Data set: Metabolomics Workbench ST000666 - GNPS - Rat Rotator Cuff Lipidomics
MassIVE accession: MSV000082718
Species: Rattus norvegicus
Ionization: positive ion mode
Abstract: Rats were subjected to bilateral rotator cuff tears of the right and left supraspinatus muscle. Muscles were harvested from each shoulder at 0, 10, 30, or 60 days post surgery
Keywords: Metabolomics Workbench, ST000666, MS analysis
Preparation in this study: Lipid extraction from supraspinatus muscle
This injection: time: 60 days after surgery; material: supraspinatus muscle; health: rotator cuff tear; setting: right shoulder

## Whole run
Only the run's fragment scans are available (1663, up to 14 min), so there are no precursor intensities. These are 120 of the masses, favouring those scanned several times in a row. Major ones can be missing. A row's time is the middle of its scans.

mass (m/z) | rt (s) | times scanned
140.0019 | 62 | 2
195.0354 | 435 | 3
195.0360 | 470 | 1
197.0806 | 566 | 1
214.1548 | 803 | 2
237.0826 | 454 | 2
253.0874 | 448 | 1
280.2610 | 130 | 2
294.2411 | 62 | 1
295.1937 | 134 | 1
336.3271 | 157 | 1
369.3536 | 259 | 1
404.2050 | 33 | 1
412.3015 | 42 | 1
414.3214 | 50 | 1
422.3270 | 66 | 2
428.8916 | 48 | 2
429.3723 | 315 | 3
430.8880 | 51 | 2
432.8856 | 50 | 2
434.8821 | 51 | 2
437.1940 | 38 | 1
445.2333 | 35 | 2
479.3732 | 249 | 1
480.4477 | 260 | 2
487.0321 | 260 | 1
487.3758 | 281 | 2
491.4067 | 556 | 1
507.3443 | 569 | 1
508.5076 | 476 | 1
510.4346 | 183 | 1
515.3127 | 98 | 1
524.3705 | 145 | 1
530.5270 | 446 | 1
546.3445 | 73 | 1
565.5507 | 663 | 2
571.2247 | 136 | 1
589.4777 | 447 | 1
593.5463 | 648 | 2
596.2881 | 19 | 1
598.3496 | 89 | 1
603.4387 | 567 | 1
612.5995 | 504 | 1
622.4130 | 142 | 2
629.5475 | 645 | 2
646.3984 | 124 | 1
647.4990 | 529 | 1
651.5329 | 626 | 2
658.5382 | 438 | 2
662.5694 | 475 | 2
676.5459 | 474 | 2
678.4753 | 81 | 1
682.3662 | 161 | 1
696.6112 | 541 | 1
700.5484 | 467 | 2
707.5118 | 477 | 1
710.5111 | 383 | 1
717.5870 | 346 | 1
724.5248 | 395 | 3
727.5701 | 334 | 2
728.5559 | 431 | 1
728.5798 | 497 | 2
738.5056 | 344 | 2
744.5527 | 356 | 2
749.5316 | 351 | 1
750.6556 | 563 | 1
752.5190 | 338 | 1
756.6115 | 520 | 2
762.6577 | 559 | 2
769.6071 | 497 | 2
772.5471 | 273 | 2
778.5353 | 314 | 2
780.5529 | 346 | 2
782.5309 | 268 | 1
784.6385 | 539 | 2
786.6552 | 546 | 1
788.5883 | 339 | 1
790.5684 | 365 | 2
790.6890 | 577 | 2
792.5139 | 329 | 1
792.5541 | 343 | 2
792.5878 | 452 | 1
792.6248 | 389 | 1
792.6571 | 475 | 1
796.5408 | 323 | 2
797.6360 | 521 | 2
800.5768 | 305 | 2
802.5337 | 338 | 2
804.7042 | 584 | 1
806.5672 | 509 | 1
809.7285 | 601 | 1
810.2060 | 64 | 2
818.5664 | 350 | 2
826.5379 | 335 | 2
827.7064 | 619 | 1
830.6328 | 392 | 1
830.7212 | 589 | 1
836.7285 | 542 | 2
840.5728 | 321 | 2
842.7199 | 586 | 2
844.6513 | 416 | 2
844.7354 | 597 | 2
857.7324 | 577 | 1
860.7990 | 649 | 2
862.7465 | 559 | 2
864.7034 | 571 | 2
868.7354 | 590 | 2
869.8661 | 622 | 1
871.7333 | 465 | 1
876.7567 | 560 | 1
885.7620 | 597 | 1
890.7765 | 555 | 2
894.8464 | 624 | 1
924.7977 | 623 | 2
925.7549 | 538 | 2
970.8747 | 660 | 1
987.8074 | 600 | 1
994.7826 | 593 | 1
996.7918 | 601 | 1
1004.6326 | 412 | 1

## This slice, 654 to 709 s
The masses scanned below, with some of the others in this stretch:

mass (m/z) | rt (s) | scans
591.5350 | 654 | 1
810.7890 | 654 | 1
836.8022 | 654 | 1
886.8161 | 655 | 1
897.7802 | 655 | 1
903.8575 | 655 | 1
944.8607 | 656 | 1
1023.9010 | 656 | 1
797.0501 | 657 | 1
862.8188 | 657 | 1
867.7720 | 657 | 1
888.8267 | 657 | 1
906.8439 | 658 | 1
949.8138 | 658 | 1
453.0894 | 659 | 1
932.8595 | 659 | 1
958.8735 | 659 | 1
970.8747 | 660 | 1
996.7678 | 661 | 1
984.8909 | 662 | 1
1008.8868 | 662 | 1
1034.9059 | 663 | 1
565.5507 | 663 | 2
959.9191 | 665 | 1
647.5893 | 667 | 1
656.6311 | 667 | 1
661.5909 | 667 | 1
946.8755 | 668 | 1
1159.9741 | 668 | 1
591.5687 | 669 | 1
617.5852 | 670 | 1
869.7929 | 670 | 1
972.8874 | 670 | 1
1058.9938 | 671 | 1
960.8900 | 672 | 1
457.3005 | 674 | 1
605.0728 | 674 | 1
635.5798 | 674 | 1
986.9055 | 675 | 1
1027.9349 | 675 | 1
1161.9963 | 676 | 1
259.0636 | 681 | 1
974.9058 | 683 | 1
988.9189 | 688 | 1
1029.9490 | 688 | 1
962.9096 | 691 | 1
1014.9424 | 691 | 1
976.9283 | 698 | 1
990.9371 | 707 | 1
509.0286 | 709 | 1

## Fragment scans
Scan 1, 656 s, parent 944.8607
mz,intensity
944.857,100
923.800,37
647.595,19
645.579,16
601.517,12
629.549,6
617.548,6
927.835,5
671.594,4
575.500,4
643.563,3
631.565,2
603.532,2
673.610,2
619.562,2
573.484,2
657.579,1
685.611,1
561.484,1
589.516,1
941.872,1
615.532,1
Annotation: Level 3: TG 57:3 | C60H110O6 | [M+NH4]+.
Peak formulas, by exact mass:
944.857: C60H114NO6+ precursor
927.835: C60H111O6+ (loss of NH3)
673.610: C44H81O4+
671.594: C44H79O4+
647.595: C42H79O4+
645.579: C42H77O4+
643.563: C42H75O4+
631.565: C41H75O4+
629.549: C41H73O4+
619.562: C40H75O4+
617.548: C40H73O4+
603.532: C39H71O4+
601.517: C39H69O4+
575.500: C37H67O4+
573.484: C37H65O4+

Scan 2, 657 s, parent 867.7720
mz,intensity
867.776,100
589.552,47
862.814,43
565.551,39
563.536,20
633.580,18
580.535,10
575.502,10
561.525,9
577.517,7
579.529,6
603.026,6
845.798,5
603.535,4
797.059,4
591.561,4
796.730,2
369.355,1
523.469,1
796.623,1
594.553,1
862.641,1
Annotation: Best ion formula, uncertain: C55H104NaO5+.
Peak formulas, by exact mass:
867.776: C55H104NaO5+ precursor
603.535: C39H71O4+
579.529: C35H72NaO4+
561.525: C37H69O3+

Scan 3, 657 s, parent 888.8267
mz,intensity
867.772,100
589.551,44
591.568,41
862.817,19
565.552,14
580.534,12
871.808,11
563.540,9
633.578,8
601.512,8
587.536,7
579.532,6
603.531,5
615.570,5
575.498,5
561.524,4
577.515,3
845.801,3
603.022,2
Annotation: Best ion formula, uncertain: C57H108NO5+. The selected precursor is its M+2 isotope peak.

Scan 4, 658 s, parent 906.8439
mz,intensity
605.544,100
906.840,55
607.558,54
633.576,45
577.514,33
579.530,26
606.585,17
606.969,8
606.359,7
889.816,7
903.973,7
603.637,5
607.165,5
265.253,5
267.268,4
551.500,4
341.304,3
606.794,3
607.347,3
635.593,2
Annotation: triacylglycerol; TG 54:1; C57H108O6; [M+NH4]+.
Peak formulas, by exact mass:
906.840: C57H112NO6+ precursor
889.816: C57H109O6+ (loss of NH3)
606.585: C39H76NO3+
267.268: C18H35O+
265.253: C18H33O+

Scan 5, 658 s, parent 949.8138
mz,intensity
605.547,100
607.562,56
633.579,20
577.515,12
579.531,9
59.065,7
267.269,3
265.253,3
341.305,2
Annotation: Comes out with scan 1, and together they fit one molecule, C60H110O6, as [M+NH4]+ there and [M+Na]+ here. So this ion is probably C60H110NaO6+.

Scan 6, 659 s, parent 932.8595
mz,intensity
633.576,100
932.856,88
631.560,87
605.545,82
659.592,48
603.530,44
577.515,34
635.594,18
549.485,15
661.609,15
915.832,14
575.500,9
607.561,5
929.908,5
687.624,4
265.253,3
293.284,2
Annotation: Lipid: TG 56:2 (C59H110O6, [M+NH4]+). Sum composition; the individual chains are not resolved.
Peak formulas, by exact mass:
932.856: C59H114NO6+ precursor
915.832: C59H111O6+ (loss of NH3)
687.624: C45H83O4+
661.609: C43H81O4+
635.594: C41H79O4+
575.500: C37H67O4+
549.485: C35H65O4+

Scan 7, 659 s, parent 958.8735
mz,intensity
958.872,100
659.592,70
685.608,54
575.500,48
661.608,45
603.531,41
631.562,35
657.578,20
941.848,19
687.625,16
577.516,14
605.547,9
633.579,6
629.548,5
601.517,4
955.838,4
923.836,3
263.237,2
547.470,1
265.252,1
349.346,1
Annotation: [M+NH4]+ of TG 58:3, C61H112O6 (rule-based lipid annotation).
Peak formulas, by exact mass:
958.872: C61H116NO6+ precursor
941.848: C61H113O6+ (loss of NH3)
687.625: C45H83O4+
657.578: C43H77O4+
633.579: C41H77O4+
631.562: C41H75O4+
629.548: C41H73O4+
605.547: C39H73O4+
603.531: C39H71O4+
601.517: C39H69O4+
577.516: C37H69O4+
575.500: C37H67O4+

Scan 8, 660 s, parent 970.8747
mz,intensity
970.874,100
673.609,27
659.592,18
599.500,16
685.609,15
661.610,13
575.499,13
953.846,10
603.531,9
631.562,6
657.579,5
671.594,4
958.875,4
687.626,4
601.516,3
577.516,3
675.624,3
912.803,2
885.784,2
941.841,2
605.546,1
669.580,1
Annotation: Lipid: TG 59:4 (C62H112O6, [M+NH4]+).
Peak formulas, by exact mass:
970.874: C62H116NO6+ precursor
912.803: C58H106NO6+ (loss of C4H10)
687.626: C45H83O4+
685.609: C45H81O4+
673.609: C44H81O4+
671.594: C44H79O4+
669.580: C44H77O4+
661.610: C43H81O4+
657.579: C43H77O4+
631.562: C41H75O4+
601.516: C39H69O4+
599.500: C39H67O4+
577.516: C37H69O4+

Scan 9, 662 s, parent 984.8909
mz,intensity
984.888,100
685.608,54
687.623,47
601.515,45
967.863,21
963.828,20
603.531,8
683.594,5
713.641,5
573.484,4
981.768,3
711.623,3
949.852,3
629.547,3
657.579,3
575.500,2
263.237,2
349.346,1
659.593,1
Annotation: Level 3: TG 60:4 | C63H114O6 | [M+NH4]+. Sum composition; the individual chains are not resolved.
Peak formulas, by exact mass:
984.888: C63H118NO6+ precursor
967.863: C63H115O6+ (loss of NH3)
949.852: C63H113O5+ (loss of H2O + NH3)
713.641: C47H85O4+
683.594: C45H79O4+
657.579: C43H77O4+
629.547: C41H73O4+
603.531: C39H71O4+
573.484: C37H65O4+

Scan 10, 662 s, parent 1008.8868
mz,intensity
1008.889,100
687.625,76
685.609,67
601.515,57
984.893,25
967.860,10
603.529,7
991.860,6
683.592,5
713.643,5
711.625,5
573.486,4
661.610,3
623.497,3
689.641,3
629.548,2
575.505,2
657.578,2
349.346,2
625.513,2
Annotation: Best ion formula, uncertain: C65H118NO6+. (p = 0.82).
Peak formulas, by exact mass:
1008.889: C65H118NO6+ precursor
967.860: C62H113NO6+•
713.643: C47H85O4+
711.625: C47H83O4+
687.625: C45H83O4+
685.609: C45H81O4+
601.515: C39H69O4+
573.486: C37H65O4+

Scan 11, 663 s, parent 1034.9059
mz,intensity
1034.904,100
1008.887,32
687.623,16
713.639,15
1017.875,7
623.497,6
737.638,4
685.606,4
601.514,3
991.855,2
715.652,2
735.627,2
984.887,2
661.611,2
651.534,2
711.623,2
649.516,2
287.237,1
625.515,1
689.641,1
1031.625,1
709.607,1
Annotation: Ion formula C67H120NO6+; adduct and structure open.

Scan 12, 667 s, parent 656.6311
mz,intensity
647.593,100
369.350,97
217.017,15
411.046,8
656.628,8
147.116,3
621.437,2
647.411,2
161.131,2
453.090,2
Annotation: Fragments are those of a cholesteryl ester. Mass fits CE 17:0, C44H78O2, as [M+NH4]+.
Peak formulas, by exact mass:
656.628: C44H82NO2+ precursor
369.350: C27H45+

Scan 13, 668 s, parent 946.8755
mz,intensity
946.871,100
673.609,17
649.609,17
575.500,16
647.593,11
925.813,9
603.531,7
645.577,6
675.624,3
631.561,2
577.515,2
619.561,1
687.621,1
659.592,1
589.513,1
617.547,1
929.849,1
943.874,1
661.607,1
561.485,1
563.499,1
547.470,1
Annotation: Lipid: TG 57:2 (C60H112O6, [M+NH4]+).
Peak formulas, by exact mass:
946.871: C60H116NO6+ precursor
929.849: C60H113O6+ (loss of NH3)
673.609: C44H81O4+
649.609: C42H81O4+
647.593: C42H79O4+
617.547: C40H73O4+
603.531: C39H71O4+
577.515: C37H69O4+
575.500: C37H67O4+
561.485: C36H65O4+

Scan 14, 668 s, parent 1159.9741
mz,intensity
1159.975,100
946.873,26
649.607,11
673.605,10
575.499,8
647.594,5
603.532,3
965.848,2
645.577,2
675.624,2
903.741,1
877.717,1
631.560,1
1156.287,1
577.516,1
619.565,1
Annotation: [M+Na]+ of C73H132O8; a weak lead is CCCCCC=CCC=CCCCCCCCC(=O)OCC(COC(=O)CCCCCCCC=CCC=CCCCCC)OC(=O)CCCCCC(CCCCCCCCCCC)OC(=O)CCCCCCCCCCCCCCC or something close to it. (p = 0.52). Likely class: Glycerolipids. Another ion of the same compound would help confirm this.
Peak formulas, by exact mass:
1159.975: C73H132NaO8+ precursor
903.741: C57H100NaO6+
649.607: C40H82NaO4+

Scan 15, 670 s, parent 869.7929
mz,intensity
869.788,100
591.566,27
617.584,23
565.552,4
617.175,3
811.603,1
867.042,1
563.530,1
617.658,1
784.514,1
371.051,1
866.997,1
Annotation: Best ion formula, uncertain: C55H106NaO5+.
Peak formulas, by exact mass:
869.788: C55H106NaO5+ precursor
591.566: C37H76NaO3+
565.552: C37H73O3+

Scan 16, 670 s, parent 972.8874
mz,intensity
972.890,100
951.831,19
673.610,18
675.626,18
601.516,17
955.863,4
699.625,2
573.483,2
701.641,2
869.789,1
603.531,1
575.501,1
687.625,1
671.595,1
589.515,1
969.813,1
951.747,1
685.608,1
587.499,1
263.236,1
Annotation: triacylglycerol; TG 59:3; C62H114O6; [M+NH4]+. Sum composition; the individual chains are not resolved.
Peak formulas, by exact mass:
972.890: C62H118NO6+ precursor
955.863: C62H115O6+ (loss of NH3)
701.641: C46H85O4+
699.625: C46H83O4+
687.625: C45H83O4+
675.626: C44H83O4+
673.610: C44H81O4+
671.595: C44H79O4+
601.516: C39H69O4+
589.515: C38H69O4+
575.501: C37H67O4+

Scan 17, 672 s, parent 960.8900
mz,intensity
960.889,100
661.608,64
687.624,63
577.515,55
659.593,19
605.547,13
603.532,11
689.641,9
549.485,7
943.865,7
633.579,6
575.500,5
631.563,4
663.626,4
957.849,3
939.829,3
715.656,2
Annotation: triacylglycerol; TG 58:2; C61H114O6; [M+NH4]+.
Peak formulas, by exact mass:
960.889: C61H118NO6+ precursor
943.865: C61H115O6+ (loss of NH3)
689.641: C45H85O4+
663.626: C43H83O4+
659.593: C43H79O4+
633.579: C41H77O4+
631.563: C41H75O4+
605.547: C39H73O4+
603.532: C39H71O4+
575.500: C37H67O4+
549.485: C35H65O4+

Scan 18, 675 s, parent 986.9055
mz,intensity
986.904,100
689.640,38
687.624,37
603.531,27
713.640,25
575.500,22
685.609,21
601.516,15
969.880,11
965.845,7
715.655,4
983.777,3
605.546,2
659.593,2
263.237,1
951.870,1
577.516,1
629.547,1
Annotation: Lipid: TG 60:3 (C63H116O6, [M+NH4]+).
Peak formulas, by exact mass:
986.904: C63H120NO6+ precursor
969.880: C63H117O6+ (loss of NH3)
715.655: C47H87O4+
713.640: C47H85O4+
689.640: C45H85O4+
687.624: C45H83O4+
685.609: C45H81O4+
603.531: C39H71O4+
601.516: C39H69O4+
575.500: C37H67O4+

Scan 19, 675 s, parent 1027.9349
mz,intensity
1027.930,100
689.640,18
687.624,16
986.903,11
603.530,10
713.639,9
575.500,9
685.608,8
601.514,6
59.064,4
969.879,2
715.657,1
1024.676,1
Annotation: Ion formula C65H123N2O6+; adduct and structure open. Another ion of the same compound would help confirm this. (p = 0.94).
Peak formulas, by exact mass:
1027.930: C65H123N2O6+ precursor
986.903: C62H118N2O6+•
969.879: C63H117O6+ (loss of C2H6N2)
713.639: C42H85N2O6+
685.608: C40H81N2O6+
603.530: C34H71N2O6+
601.514: C34H69N2O6+

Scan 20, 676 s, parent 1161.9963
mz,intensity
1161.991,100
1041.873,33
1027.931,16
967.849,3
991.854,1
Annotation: Best ion formula, uncertain: C73H134NaO8+. Another ion of the same compound would help confirm this.

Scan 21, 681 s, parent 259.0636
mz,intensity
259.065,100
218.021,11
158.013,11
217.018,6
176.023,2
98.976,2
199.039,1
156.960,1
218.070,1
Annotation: Reads as iron adduct ion (FeC13H17NO+). (p = 0.67)

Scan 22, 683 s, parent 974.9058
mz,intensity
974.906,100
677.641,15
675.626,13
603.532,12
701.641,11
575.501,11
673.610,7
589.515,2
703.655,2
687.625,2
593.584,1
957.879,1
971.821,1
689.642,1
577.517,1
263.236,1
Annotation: Level 3: TG 59:2 | C62H116O6 | [M+NH4]+.
Peak formulas, by exact mass:
974.906: C62H120NO6+ precursor
957.879: C62H117O6+ (loss of NH3)
703.655: C46H87O4+
701.641: C46H85O4+
689.642: C45H85O4+
687.625: C45H83O4+
677.641: C44H85O4+
675.626: C44H83O4+
673.610: C44H81O4+
603.532: C39H71O4+
593.584: C39H77O3+
577.517: C37H69O4+
575.501: C37H67O4+

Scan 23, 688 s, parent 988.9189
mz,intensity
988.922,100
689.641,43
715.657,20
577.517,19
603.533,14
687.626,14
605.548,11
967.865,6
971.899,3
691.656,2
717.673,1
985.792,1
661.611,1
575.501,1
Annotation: Level 3: TG 60:2 | C63H118O6 | [M+NH4]+. Sum composition; the individual chains are not resolved.
Peak formulas, by exact mass:
988.922: C63H122NO6+ precursor
971.899: C63H119O6+ (loss of NH3)
715.657: C47H87O4+
691.656: C45H87O4+
689.641: C45H85O4+
687.626: C45H83O4+
605.548: C39H73O4+
603.533: C39H71O4+
577.517: C37H69O4+

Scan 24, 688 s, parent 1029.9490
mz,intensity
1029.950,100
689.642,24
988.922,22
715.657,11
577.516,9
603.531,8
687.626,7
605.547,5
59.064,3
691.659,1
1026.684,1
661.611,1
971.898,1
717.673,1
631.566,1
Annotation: Ion formula C65H125N2O6+; adduct and structure open. Another ion of the same compound would help confirm this. (p = 0.92).
Peak formulas, by exact mass:
1029.950: C65H125N2O6+ precursor
988.922: C63H122NO6+ (loss of C2H3N)
691.659: C45H87O4+

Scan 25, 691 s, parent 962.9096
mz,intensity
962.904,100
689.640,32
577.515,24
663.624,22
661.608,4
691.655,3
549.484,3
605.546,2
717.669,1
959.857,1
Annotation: Level 3: TG 58:1 | C61H116O6 | [M+NH4]+. Only the total of carbons and double bonds is known.
Peak formulas, by exact mass:
962.904: C61H120NO6+ precursor
689.640: C45H85O4+
663.624: C43H83O4+
577.515: C37H69O4+

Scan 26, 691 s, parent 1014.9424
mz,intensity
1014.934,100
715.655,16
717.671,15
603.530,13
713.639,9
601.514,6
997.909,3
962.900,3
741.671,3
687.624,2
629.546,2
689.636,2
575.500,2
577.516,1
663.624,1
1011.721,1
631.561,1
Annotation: [M+NH4]+ of TG 62:3, C65H120O6 (rule-based lipid annotation). Only the total of carbons and double bonds is known.
Peak formulas, by exact mass:
1014.934: C65H124NO6+ precursor
997.909: C65H121O6+ (loss of NH3)
962.900: C65H118O4+•
741.671: C49H89O4+
717.671: C47H89O4+
713.639: C47H85O4+
687.624: C45H83O4+
663.624: C43H83O4+
577.516: C37H69O4+
575.500: C37H67O4+

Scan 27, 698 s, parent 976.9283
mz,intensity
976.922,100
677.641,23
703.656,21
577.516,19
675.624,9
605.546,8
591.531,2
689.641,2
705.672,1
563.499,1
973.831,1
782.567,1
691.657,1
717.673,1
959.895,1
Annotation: Lipid: TG 59:1 (C62H118O6, [M+NH4]+).
Peak formulas, by exact mass:
976.922: C62H122NO6+ precursor
705.672: C46H89O4+
703.656: C46H87O4+
689.641: C45H85O4+
677.641: C44H85O4+
591.531: C38H71O4+
577.516: C37H69O4+

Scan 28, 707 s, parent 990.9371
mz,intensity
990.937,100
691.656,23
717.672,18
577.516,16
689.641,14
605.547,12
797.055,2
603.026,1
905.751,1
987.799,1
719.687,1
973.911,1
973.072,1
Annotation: Lipid: TG 60:1 (C63H120O6, [M+NH4]+).
Peak formulas, by exact mass:
990.937: C63H124NO6+ precursor
717.672: C47H89O4+
691.656: C45H87O4+
689.641: C45H85O4+
605.547: C39H73O4+
577.516: C37H69O4+

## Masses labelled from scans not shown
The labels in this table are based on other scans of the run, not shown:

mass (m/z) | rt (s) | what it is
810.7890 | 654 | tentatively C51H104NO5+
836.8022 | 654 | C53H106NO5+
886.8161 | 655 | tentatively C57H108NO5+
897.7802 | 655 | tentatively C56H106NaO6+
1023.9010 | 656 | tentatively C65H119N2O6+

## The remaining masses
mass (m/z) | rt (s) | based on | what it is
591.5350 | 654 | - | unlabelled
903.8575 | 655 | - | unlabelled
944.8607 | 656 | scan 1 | TG 57:3, C60H110O6 [M+NH4]+
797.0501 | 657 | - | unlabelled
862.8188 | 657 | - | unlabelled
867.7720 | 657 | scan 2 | tentatively C55H104NaO5+
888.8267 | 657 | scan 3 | perhaps an isotope peak of C57H108NO5+
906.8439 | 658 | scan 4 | TG 54:1, C57H108O6 [M+NH4]+
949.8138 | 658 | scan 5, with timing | probably [M+Na]+ of the molecule that gives 944.8607 (TG 57:3)
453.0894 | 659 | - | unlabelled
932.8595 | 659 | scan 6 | TG 56:2, C59H110O6 [M+NH4]+
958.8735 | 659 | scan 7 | TG 58:3, C61H112O6 [M+NH4]+
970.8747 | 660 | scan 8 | TG 59:4, C62H112O6 [M+NH4]+
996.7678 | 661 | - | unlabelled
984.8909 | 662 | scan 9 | TG 60:4, C63H114O6 [M+NH4]+
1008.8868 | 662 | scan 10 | tentatively C65H118NO6+
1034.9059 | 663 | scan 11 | probably C67H120NO6+
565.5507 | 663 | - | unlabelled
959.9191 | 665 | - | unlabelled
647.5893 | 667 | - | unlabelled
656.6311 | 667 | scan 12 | CE 17:0, C44H78O2 [M+NH4]+
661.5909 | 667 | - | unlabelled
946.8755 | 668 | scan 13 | TG 57:2, C60H112O6 [M+NH4]+
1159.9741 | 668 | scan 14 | tentatively CCCCCC=CCC=CCCCCCCCC(=O)OCC(COC(=O)CCCCCCCC=CCC=CCCCCC)OC(=O)CCCCCC(CCCCCCCCCCC)OC(=O)CCCCCCCCCCCCCCC or an isomer, C73H132O8 [M+Na]+
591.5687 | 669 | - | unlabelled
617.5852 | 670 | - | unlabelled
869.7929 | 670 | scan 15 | tentatively C55H106NaO5+
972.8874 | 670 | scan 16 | TG 59:3, C62H114O6 [M+NH4]+
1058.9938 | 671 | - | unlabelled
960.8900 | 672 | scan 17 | TG 58:2, C61H114O6 [M+NH4]+
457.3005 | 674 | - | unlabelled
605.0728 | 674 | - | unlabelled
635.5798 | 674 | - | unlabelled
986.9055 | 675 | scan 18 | TG 60:3, C63H116O6 [M+NH4]+
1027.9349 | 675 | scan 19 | probably C65H123N2O6+
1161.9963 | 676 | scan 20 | tentatively C73H134NaO8+
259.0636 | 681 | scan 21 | probably an iron adduct ion
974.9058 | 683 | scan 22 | TG 59:2, C62H116O6 [M+NH4]+
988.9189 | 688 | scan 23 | TG 60:2, C63H118O6 [M+NH4]+
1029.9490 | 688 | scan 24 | probably C65H125N2O6+
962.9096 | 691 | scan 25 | TG 58:1, C61H116O6 [M+NH4]+
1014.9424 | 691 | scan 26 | TG 62:3, C65H120O6 [M+NH4]+
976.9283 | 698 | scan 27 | TG 59:1, C62H118O6 [M+NH4]+
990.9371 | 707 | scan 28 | TG 60:1, C63H120O6 [M+NH4]+
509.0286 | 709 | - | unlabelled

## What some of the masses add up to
- At 656 s, 2 masses probably come from one molecule, TG 57:3 (C60H110O6): 944.8607 [M+NH4]+ and 949.8138 [M+Na]+.